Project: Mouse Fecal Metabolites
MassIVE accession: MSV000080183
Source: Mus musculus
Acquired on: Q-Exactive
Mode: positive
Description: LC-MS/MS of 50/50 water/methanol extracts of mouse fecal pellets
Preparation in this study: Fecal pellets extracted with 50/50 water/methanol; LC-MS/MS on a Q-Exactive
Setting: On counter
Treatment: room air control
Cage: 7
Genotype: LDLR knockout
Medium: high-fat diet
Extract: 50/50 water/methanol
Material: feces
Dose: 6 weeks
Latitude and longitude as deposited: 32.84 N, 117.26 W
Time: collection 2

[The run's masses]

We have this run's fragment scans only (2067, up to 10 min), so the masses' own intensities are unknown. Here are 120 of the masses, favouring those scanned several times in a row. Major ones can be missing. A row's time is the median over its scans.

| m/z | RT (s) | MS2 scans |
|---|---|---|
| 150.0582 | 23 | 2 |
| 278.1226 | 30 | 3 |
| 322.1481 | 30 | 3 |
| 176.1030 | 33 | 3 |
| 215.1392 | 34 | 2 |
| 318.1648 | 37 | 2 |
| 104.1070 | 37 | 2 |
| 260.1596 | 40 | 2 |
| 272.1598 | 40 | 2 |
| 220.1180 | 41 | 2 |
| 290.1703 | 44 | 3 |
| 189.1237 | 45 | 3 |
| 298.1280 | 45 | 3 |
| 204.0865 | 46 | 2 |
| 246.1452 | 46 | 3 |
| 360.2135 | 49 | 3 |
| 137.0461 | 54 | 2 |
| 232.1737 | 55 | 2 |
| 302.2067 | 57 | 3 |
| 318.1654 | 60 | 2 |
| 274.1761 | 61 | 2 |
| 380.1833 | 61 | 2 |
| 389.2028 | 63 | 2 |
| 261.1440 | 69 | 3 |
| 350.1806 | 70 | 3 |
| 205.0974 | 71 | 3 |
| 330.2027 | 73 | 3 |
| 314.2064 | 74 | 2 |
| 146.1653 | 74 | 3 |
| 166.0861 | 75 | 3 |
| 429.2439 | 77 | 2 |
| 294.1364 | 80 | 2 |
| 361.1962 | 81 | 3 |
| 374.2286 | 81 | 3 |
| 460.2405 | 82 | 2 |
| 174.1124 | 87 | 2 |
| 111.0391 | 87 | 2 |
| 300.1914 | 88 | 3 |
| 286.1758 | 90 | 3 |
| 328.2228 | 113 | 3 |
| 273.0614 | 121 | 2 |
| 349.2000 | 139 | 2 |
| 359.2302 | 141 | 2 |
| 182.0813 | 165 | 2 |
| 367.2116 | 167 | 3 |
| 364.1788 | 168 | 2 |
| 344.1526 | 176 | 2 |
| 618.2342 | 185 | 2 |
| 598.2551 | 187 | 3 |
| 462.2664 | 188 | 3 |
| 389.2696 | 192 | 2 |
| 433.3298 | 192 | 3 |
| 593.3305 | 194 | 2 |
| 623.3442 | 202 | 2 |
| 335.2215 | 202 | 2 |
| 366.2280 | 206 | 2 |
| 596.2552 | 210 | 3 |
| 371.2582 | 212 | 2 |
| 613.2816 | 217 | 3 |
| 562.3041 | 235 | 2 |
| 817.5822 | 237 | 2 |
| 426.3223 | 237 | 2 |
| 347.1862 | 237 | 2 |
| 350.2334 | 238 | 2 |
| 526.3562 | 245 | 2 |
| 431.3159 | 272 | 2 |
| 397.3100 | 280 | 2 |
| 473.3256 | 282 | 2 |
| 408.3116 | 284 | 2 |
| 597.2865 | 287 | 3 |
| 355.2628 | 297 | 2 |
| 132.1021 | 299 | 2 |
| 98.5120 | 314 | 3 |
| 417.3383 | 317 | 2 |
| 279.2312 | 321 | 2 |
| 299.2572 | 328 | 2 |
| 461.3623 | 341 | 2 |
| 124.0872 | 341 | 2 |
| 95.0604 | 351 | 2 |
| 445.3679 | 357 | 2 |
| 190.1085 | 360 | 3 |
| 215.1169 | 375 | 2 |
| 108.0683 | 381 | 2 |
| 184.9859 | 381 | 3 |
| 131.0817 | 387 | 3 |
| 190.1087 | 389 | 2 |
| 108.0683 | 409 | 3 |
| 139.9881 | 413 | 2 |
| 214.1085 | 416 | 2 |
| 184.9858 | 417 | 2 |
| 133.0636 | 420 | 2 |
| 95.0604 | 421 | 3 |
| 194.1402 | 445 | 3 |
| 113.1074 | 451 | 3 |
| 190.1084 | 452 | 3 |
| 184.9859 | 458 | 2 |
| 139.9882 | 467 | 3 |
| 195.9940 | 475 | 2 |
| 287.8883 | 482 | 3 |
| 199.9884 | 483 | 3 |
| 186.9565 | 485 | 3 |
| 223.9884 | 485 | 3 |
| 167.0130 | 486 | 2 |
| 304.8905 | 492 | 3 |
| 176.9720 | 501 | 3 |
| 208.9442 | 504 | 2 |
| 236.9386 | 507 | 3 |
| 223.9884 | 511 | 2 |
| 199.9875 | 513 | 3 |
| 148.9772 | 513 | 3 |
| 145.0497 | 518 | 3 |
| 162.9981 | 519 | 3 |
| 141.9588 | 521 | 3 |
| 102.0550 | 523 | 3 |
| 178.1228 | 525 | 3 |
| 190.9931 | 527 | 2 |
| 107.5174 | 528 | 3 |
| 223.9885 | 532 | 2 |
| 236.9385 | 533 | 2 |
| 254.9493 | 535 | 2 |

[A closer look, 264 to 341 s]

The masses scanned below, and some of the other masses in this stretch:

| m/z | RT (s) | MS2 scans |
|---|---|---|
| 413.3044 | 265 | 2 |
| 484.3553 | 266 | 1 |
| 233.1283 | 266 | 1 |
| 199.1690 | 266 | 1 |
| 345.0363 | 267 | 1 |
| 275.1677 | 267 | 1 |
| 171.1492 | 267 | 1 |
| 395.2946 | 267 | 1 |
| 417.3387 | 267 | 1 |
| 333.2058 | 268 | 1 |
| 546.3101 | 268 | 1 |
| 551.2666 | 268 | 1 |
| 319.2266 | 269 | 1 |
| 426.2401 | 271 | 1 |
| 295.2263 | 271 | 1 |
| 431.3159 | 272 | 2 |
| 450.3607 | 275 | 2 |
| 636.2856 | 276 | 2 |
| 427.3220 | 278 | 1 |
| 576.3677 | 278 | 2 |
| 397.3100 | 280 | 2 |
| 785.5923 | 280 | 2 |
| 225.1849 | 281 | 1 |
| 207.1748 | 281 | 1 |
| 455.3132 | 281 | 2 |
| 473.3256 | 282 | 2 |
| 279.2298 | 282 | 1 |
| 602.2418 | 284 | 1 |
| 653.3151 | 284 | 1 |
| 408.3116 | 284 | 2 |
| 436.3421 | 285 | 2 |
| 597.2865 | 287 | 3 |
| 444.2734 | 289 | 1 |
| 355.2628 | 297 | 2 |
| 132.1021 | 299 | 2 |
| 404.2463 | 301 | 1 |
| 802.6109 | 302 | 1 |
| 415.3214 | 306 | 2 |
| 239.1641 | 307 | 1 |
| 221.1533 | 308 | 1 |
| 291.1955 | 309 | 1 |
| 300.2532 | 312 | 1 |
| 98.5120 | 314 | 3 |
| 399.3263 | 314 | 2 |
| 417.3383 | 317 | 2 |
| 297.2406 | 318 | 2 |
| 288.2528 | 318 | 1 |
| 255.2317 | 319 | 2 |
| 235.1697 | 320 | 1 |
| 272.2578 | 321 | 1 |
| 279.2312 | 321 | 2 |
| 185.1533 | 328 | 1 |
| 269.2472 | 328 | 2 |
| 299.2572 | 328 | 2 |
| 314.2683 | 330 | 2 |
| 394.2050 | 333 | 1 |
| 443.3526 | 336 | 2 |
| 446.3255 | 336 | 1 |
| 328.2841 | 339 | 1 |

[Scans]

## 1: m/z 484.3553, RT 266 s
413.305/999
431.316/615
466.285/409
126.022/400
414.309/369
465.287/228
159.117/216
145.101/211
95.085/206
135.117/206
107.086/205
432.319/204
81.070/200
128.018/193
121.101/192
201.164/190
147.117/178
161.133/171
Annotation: By mass alone: 161.133 C12H17+, 159.117 C12H15+, 147.117 C11H15+, 145.101 C11H13+, 135.117 C10H15+, 121.101 C9H13+, 107.086 C8H11+, 95.085 C7H11+, 81.070 C6H9+. Formula: undetermined. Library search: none.

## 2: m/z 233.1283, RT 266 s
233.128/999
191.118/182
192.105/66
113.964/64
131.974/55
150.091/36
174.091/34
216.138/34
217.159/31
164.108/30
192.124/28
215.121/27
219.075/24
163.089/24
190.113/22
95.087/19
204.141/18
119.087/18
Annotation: Composition C13H17N2O2+; not identified further.

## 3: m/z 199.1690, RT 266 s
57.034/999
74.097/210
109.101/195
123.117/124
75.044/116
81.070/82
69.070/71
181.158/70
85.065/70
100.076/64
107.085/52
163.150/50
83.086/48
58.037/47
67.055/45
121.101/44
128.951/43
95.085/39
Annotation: Likely formula C12H22O2 ([M+H]+, ion C12H23O2+). Confidence 0.81.
Annotated peaks: 57.034 C3H5O+; 67.055 C5H7+; 69.070 C5H9+; 75.044 C3H7O2+; 81.070 C6H9+; 83.086 C6H11+; 85.065 C5H9O+; 107.085 C8H11+; 109.101 C8H13+ (loss of C4H10O2); 121.101 C9H13+; 123.117 C9H15+ (loss of C3H8O2); 181.158 C12H21O+ (loss of H2O)

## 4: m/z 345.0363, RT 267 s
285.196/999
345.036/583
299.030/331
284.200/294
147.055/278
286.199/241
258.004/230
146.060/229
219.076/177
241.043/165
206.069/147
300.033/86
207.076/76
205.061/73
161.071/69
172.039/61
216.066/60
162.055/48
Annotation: Reads as calcium adduct ion (CaC12H14N2O6Na+). Confidence 0.51.

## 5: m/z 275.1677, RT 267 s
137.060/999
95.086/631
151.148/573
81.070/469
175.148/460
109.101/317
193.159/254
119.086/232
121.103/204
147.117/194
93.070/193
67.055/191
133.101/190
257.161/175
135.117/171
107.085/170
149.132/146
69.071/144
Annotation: Tentative formulas, best first: C14H27O3S+ 0.54. If right, neutral C14H26O3S, [M+H]+. Assuming C14H27O3S+: fragment formulas: 193.159 C13H21O+, 175.148 C13H19+, 151.148 C11H19+, 149.132 C11H17+, 147.117 C11H15+, 137.060 C8H9O2+, 135.117 C10H15+, 133.101 C10H13+, 119.086 C9H11+, 109.101 C8H13+, 107.085 C8H11+, 95.086 C7H11+, 93.070 C7H9+, 81.070 C6H9+, 69.071 C5H9+, 67.055 C5H7+. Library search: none.

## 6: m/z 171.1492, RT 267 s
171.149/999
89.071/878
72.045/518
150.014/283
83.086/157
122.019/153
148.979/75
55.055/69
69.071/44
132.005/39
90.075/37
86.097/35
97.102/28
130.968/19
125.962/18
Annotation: Tentatively 3-Cyclohexyl-1,1-dimethylurea, CN(C)C(=O)NC1CCCCC1 (C9H18N2O, [M+H]+). Confidence 0.63. Class: Organic carbonic acids and derivatives.
Annotated peaks: 55.055 C4H7+; 69.071 C5H9+; 72.045 C3H6NO+ (loss of C6H13N); 83.086 C6H11+ (loss of C3H8N2O); 89.071 C3H9N2O+ (loss of C6H10); 171.149 C9H19N2O+ (precursor)
Candidates for C9H18N2O [M+H]+, with the chance of each: 3-Cyclohexyl-1,1-dimethylurea, CN(C)C(=O)NC1CCCCC1 (0.63); none of these (0.37)

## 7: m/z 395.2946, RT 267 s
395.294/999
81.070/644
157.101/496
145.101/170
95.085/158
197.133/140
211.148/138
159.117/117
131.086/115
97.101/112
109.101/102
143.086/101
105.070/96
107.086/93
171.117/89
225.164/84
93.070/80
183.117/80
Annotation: Composition C27H39O2+; not identified further. Confidence 1.00. Class: Steroids and steroid derivatives.
Annotated peaks: 81.070 C6H9+; 93.070 C7H9+; 95.085 C7H11+; 97.101 C7H13+; 105.070 C8H9+; 107.086 C8H11+; 109.101 C8H13+; 131.086 C10H11+; 143.086 C11H11+; 145.101 C11H13+; 157.101 C12H13+; 159.117 C12H15+; 171.117 C13H15+; 183.117 C14H15+; 197.133 C15H17+; 211.148 C16H19+; 225.164 C17H21+; 395.294 C27H39O2+ (precursor)

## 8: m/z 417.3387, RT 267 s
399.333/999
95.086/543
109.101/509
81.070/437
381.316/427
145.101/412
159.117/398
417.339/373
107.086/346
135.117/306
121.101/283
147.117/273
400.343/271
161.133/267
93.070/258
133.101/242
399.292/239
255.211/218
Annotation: Composition C27H45O3+; not identified further. Confidence 1.00. Class: Steroids and steroid derivatives.
Annotated peaks: 81.070 C6H9+; 93.070 C7H9+; 95.086 C7H11+; 107.086 C8H11+; 109.101 C8H13+; 121.101 C9H13+; 133.101 C10H13+; 135.117 C10H15+; 145.101 C11H13+; 147.117 C11H15+; 159.117 C12H15+; 161.133 C12H17+; 255.211 C19H27+; 381.316 C27H41O+ (loss of 2 H2O); 417.339 C27H45O3+ (precursor)
Candidates for C27H44O3 [M+H]+, with the chance of each: Secalciferol, C=C1CCC(O)CC1=CC=C1CCCC2(C)C1CCC2C(C)CCC(O)C(C)(C)O (0.20); C=C1CCC(O)CC1=CC=C1CCCC2(C)C1CCC2C(C)CCCC(C)(O)CO (0.08); Calcitriol, C=C1C(=CC=C2CCCC3(C)C2CCC3C(C)CCCC(C)(C)O)CC(O)CC1O (0.05); none of these (0.67)

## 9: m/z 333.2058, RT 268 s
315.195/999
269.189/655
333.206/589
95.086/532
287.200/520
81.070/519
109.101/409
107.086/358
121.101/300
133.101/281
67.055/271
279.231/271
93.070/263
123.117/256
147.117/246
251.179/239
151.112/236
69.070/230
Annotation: Composition C20H29O4+; not identified further. Confidence 1.00.
Annotated peaks: 67.055 C5H7+; 69.070 C5H9+; 81.070 C6H9+; 93.070 C7H9+; 95.086 C7H11+; 107.086 C8H11+; 109.101 C8H13+; 121.101 C9H13+; 123.117 C9H15+; 133.101 C10H13+; 147.117 C11H15+; 151.112 C10H15O+; 251.179 C19H23+; 269.189 C19H25O+ (loss of CH2O2 + H2O); 287.200 C19H27O2+ (loss of CH2O2); 315.195 C20H27O3+ (loss of H2O); 333.206 C20H29O4+ (precursor)

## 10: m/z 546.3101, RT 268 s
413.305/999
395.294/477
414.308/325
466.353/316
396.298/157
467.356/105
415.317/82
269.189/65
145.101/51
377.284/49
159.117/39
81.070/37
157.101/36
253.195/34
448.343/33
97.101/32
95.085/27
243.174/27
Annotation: Ion formula probably C27H48NO8S+. This scan alone may not settle the call.

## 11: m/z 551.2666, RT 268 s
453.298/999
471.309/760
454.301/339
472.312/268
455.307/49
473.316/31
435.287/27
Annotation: Likely formula C27H44O8S ([M+Na]+, ion C27H44NaO8S+). Confidence 0.92. Class: Steroids and steroid derivatives.
Annotated peaks: 453.298 C27H42NaO4+ (loss of H2O4S); 471.309 C27H44NaO5+ (loss of SO3)

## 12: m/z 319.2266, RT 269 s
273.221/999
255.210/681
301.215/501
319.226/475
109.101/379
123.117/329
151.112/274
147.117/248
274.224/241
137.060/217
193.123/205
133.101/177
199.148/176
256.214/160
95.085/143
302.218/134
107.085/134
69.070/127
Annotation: Composition C20H31O3+; not identified further. Confidence 1.00. Class: Prenol lipids.
Annotated peaks: 69.070 C5H9+; 95.085 C7H11+; 107.085 C8H11+; 109.101 C8H13+; 123.117 C9H15+; 133.101 C10H13+; 137.060 C8H9O2+; 147.117 C11H15+; 151.112 C10H15O+; 193.123 C12H17O2+; 199.148 C15H19+; 255.210 C19H27+ (loss of CH2O2 + H2O); 273.221 C19H29O+ (loss of CH2O2); 301.215 C20H29O2+ (loss of H2O); 319.226 C20H31O3+ (precursor)

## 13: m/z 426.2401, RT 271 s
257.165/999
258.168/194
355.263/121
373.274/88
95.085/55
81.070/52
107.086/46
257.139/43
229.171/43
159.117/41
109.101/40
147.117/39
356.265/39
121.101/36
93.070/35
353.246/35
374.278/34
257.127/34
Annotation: By mass alone: 95.085 C7H11+, 81.070 C6H9+. Formula: undetermined. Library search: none.

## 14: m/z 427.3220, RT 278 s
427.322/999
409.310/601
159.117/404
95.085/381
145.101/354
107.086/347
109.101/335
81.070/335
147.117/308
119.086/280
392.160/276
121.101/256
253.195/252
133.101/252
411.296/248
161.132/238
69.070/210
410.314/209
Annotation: Composition C28H43O3+; not identified further. Confidence 1.00.
Annotated peaks: 69.070 C5H9+; 81.070 C6H9+; 95.085 C7H11+; 107.086 C8H11+; 109.101 C8H13+; 119.086 C9H11+; 121.101 C9H13+; 133.101 C10H13+; 145.101 C11H13+; 147.117 C11H15+; 159.117 C12H15+; 161.132 C12H17+; 253.195 C19H25+; 409.310 C28H41O2+ (loss of H2O); 427.322 C28H43O3+ (precursor)

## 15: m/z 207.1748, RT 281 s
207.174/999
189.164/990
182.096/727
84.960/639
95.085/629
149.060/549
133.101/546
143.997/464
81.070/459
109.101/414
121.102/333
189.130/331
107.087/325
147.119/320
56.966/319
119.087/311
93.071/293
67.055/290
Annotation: Composition C14H23O+; not identified further. This ion alone may not settle the call.

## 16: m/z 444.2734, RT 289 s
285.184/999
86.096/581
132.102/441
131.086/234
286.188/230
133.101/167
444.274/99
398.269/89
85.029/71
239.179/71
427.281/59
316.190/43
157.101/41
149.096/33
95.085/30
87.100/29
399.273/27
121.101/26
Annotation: Likely formula C26H37NO5 ([M+H]+, ion C26H38NO5+). Confidence 0.86.
Annotated peaks: 85.029 C4H5O2+; 86.096 C5H12N+; 131.086 C10H11+; 132.102 C6H14NO2+; 133.101 C10H13+; 157.101 C12H13+; 239.179 C18H23+; 285.184 C19H25O2+; 316.190 C19H26NO3+; 398.269 C25H36NO3+ (loss of CH2O2); 444.274 C26H38NO5+ (precursor)
Candidates for C26H37NO5 [M+H]+, with the chance of each: CCC(C)C(NC(=O)C(C)c1ccc2c(c1)CCC1C(C)(C(=O)O)CCCC21C)C(=O)O (in silico) (0.10); none of these (0.90)

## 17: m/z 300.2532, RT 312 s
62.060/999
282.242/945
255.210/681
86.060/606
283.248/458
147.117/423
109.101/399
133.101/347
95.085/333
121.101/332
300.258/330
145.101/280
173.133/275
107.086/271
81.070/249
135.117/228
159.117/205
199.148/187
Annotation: Precursor loses H2O to 282.242. By mass alone: 109.101 C8H13+, 95.085 C7H11+, 86.060 C4H8NO+, 81.070 C6H9+, 62.060 C2H8NO+. Formula: undetermined. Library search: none.

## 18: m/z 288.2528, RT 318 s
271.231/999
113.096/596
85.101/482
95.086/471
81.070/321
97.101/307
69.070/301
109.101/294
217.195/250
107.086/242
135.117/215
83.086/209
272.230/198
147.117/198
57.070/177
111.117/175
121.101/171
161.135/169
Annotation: Likely formula C16H30O3 ([M+NH4]+, ion C16H34NO3+). Confidence 0.97. Class: Fatty Acyls.
Annotated peaks: 57.070 C4H9+; 69.070 C5H9+; 81.070 C6H9+; 83.086 C6H11+; 85.101 C6H13+; 95.086 C7H11+; 97.101 C7H13+; 107.086 C8H11+; 109.101 C8H13+; 111.117 C8H15+; 113.096 C7H13O+; 121.101 C9H13+; 135.117 C10H15+; 147.117 C11H15+; 217.195 C16H25+

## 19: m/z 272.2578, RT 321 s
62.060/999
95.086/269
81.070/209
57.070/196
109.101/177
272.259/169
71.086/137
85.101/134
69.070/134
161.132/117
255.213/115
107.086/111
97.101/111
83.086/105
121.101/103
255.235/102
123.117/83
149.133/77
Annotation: Level 3: NAE 14:0 | C16H33NO2 | [M+H]+. The spectrum gives chain length, not branching or attachment site.
Annotated peaks: 57.070 C4H9+; 62.060 C2H8NO+; 69.070 C5H9+; 71.086 C5H11+; 81.070 C6H9+; 83.086 C6H11+; 85.101 C6H13+; 95.086 C7H11+; 97.101 C7H13+; 107.086 C8H11+; 109.101 C8H13+; 121.101 C9H13+; 123.117 C9H15+; 149.133 C11H17+; 272.259 C16H34NO2+ (precursor)

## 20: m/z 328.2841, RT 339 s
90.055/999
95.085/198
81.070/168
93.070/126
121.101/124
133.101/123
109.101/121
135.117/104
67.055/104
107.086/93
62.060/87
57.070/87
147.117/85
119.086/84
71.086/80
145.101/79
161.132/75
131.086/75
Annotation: Putatively Ala-C16:0 (C19H37NO3, [M+H]+): CCCCCCCCCCCCCCCC(=O)NC(C)C(=O)O Branching and double-bond position are not determined by this spectrum.
Annotated peaks: 57.070 C4H9+; 62.060 C2H8NO+; 67.055 C5H7+; 71.086 C5H11+; 81.070 C6H9+; 90.055 C3H8NO2+; 93.070 C7H9+; 95.085 C7H11+; 107.086 C8H11+; 109.101 C8H13+; 119.086 C9H11+; 121.101 C9H13+; 131.086 C10H11+; 133.101 C10H13+; 135.117 C10H15+; 145.101 C11H13+; 147.117 C11H15+; 161.132 C12H17+

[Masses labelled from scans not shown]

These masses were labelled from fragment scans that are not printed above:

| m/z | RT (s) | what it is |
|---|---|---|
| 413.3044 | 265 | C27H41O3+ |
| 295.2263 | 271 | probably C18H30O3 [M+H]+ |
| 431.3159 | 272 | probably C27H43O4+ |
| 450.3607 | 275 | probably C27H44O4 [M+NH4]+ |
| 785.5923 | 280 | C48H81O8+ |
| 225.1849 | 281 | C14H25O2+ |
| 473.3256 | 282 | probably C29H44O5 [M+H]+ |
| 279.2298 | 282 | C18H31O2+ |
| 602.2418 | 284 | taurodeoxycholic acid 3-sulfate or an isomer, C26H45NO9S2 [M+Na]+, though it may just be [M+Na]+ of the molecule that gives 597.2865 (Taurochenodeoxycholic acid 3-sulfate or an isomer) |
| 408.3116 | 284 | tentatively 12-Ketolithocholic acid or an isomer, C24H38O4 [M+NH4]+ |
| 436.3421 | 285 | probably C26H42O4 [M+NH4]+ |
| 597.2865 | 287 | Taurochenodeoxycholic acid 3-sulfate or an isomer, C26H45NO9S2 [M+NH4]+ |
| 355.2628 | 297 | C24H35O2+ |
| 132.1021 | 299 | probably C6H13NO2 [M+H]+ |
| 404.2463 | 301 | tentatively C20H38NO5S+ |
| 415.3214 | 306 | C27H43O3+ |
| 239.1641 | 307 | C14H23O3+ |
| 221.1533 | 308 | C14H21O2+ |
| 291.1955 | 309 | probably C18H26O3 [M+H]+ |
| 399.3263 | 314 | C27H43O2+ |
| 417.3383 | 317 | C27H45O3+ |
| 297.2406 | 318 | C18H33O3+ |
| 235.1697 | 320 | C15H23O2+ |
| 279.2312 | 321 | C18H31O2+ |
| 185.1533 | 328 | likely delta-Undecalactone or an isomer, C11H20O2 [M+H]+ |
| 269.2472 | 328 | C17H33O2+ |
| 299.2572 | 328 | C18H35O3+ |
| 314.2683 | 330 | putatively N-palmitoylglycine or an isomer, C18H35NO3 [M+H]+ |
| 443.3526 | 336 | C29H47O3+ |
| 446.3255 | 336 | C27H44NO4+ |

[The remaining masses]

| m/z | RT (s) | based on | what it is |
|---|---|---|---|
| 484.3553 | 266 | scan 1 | no label |
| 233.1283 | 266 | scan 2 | probably C13H17N2O2+ |
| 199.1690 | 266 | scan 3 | probably C12H22O2 [M+H]+ |
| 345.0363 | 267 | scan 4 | probably a calcium adduct ion |
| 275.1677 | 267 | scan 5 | no label |
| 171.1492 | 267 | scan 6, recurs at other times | tentatively 3-Cyclohexyl-1,1-dimethylurea, C9H18N2O [M+H]+ (perhaps background, or a peak's tail) |
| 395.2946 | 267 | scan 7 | C27H39O2+ |
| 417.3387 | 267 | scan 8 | C27H45O3+ |
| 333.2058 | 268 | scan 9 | C20H29O4+ |
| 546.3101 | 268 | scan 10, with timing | probably [M+NH4]+ of the molecule that gives 551.2666 (C27H44O8S) |
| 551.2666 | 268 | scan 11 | probably C27H44O8S [M+Na]+ |
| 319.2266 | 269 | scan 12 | C20H31O3+ |
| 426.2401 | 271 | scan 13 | no label |
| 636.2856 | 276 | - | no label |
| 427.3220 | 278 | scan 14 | C28H43O3+ |
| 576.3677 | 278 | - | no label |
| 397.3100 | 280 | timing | probably [M+H-2H2O]+ of the molecule that gives 450.3607 (C27H44O4) |
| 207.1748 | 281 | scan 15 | probably C14H23O+ |
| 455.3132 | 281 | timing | probably [M+H-H2O]+ of the molecule that gives 473.3256 (C29H44O5) |
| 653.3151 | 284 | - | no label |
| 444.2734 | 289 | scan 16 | probably C26H37NO5 [M+H]+ |
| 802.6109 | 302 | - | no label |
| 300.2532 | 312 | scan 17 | no label |
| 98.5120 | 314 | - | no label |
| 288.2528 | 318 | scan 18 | probably C16H30O3 [M+NH4]+ |
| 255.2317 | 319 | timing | probably [M+H-NH3]+ of the molecule that gives 272.2578 (NAE 14:0) |
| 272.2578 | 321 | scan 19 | NAE 14:0, C16H33NO2 [M+H]+ |
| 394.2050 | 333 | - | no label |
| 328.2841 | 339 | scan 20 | putatively Ala-C16:0 or an isomer, C19H37NO3 [M+H]+ |

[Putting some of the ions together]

- At 268 s, 2 masses probably come from one molecule, C27H44O8S: 551.2666 [M+Na]+ and 546.3101 [M+NH4]+.
- At 275 s, 2 masses probably come from one molecule, C27H44O4: 450.3607 [M+NH4]+ and 397.3100 [M+H-2H2O]+.
- At 282 s, 2 masses probably come from one molecule, C29H44O5: 473.3256 [M+H]+ and 455.3132 [M+H-H2O]+.
- At 321 s, 2 masses probably come from one molecule, NAE 14:0 (C16H33NO2): 272.2578 [M+H]+ and 255.2317 [M+H-NH3]+.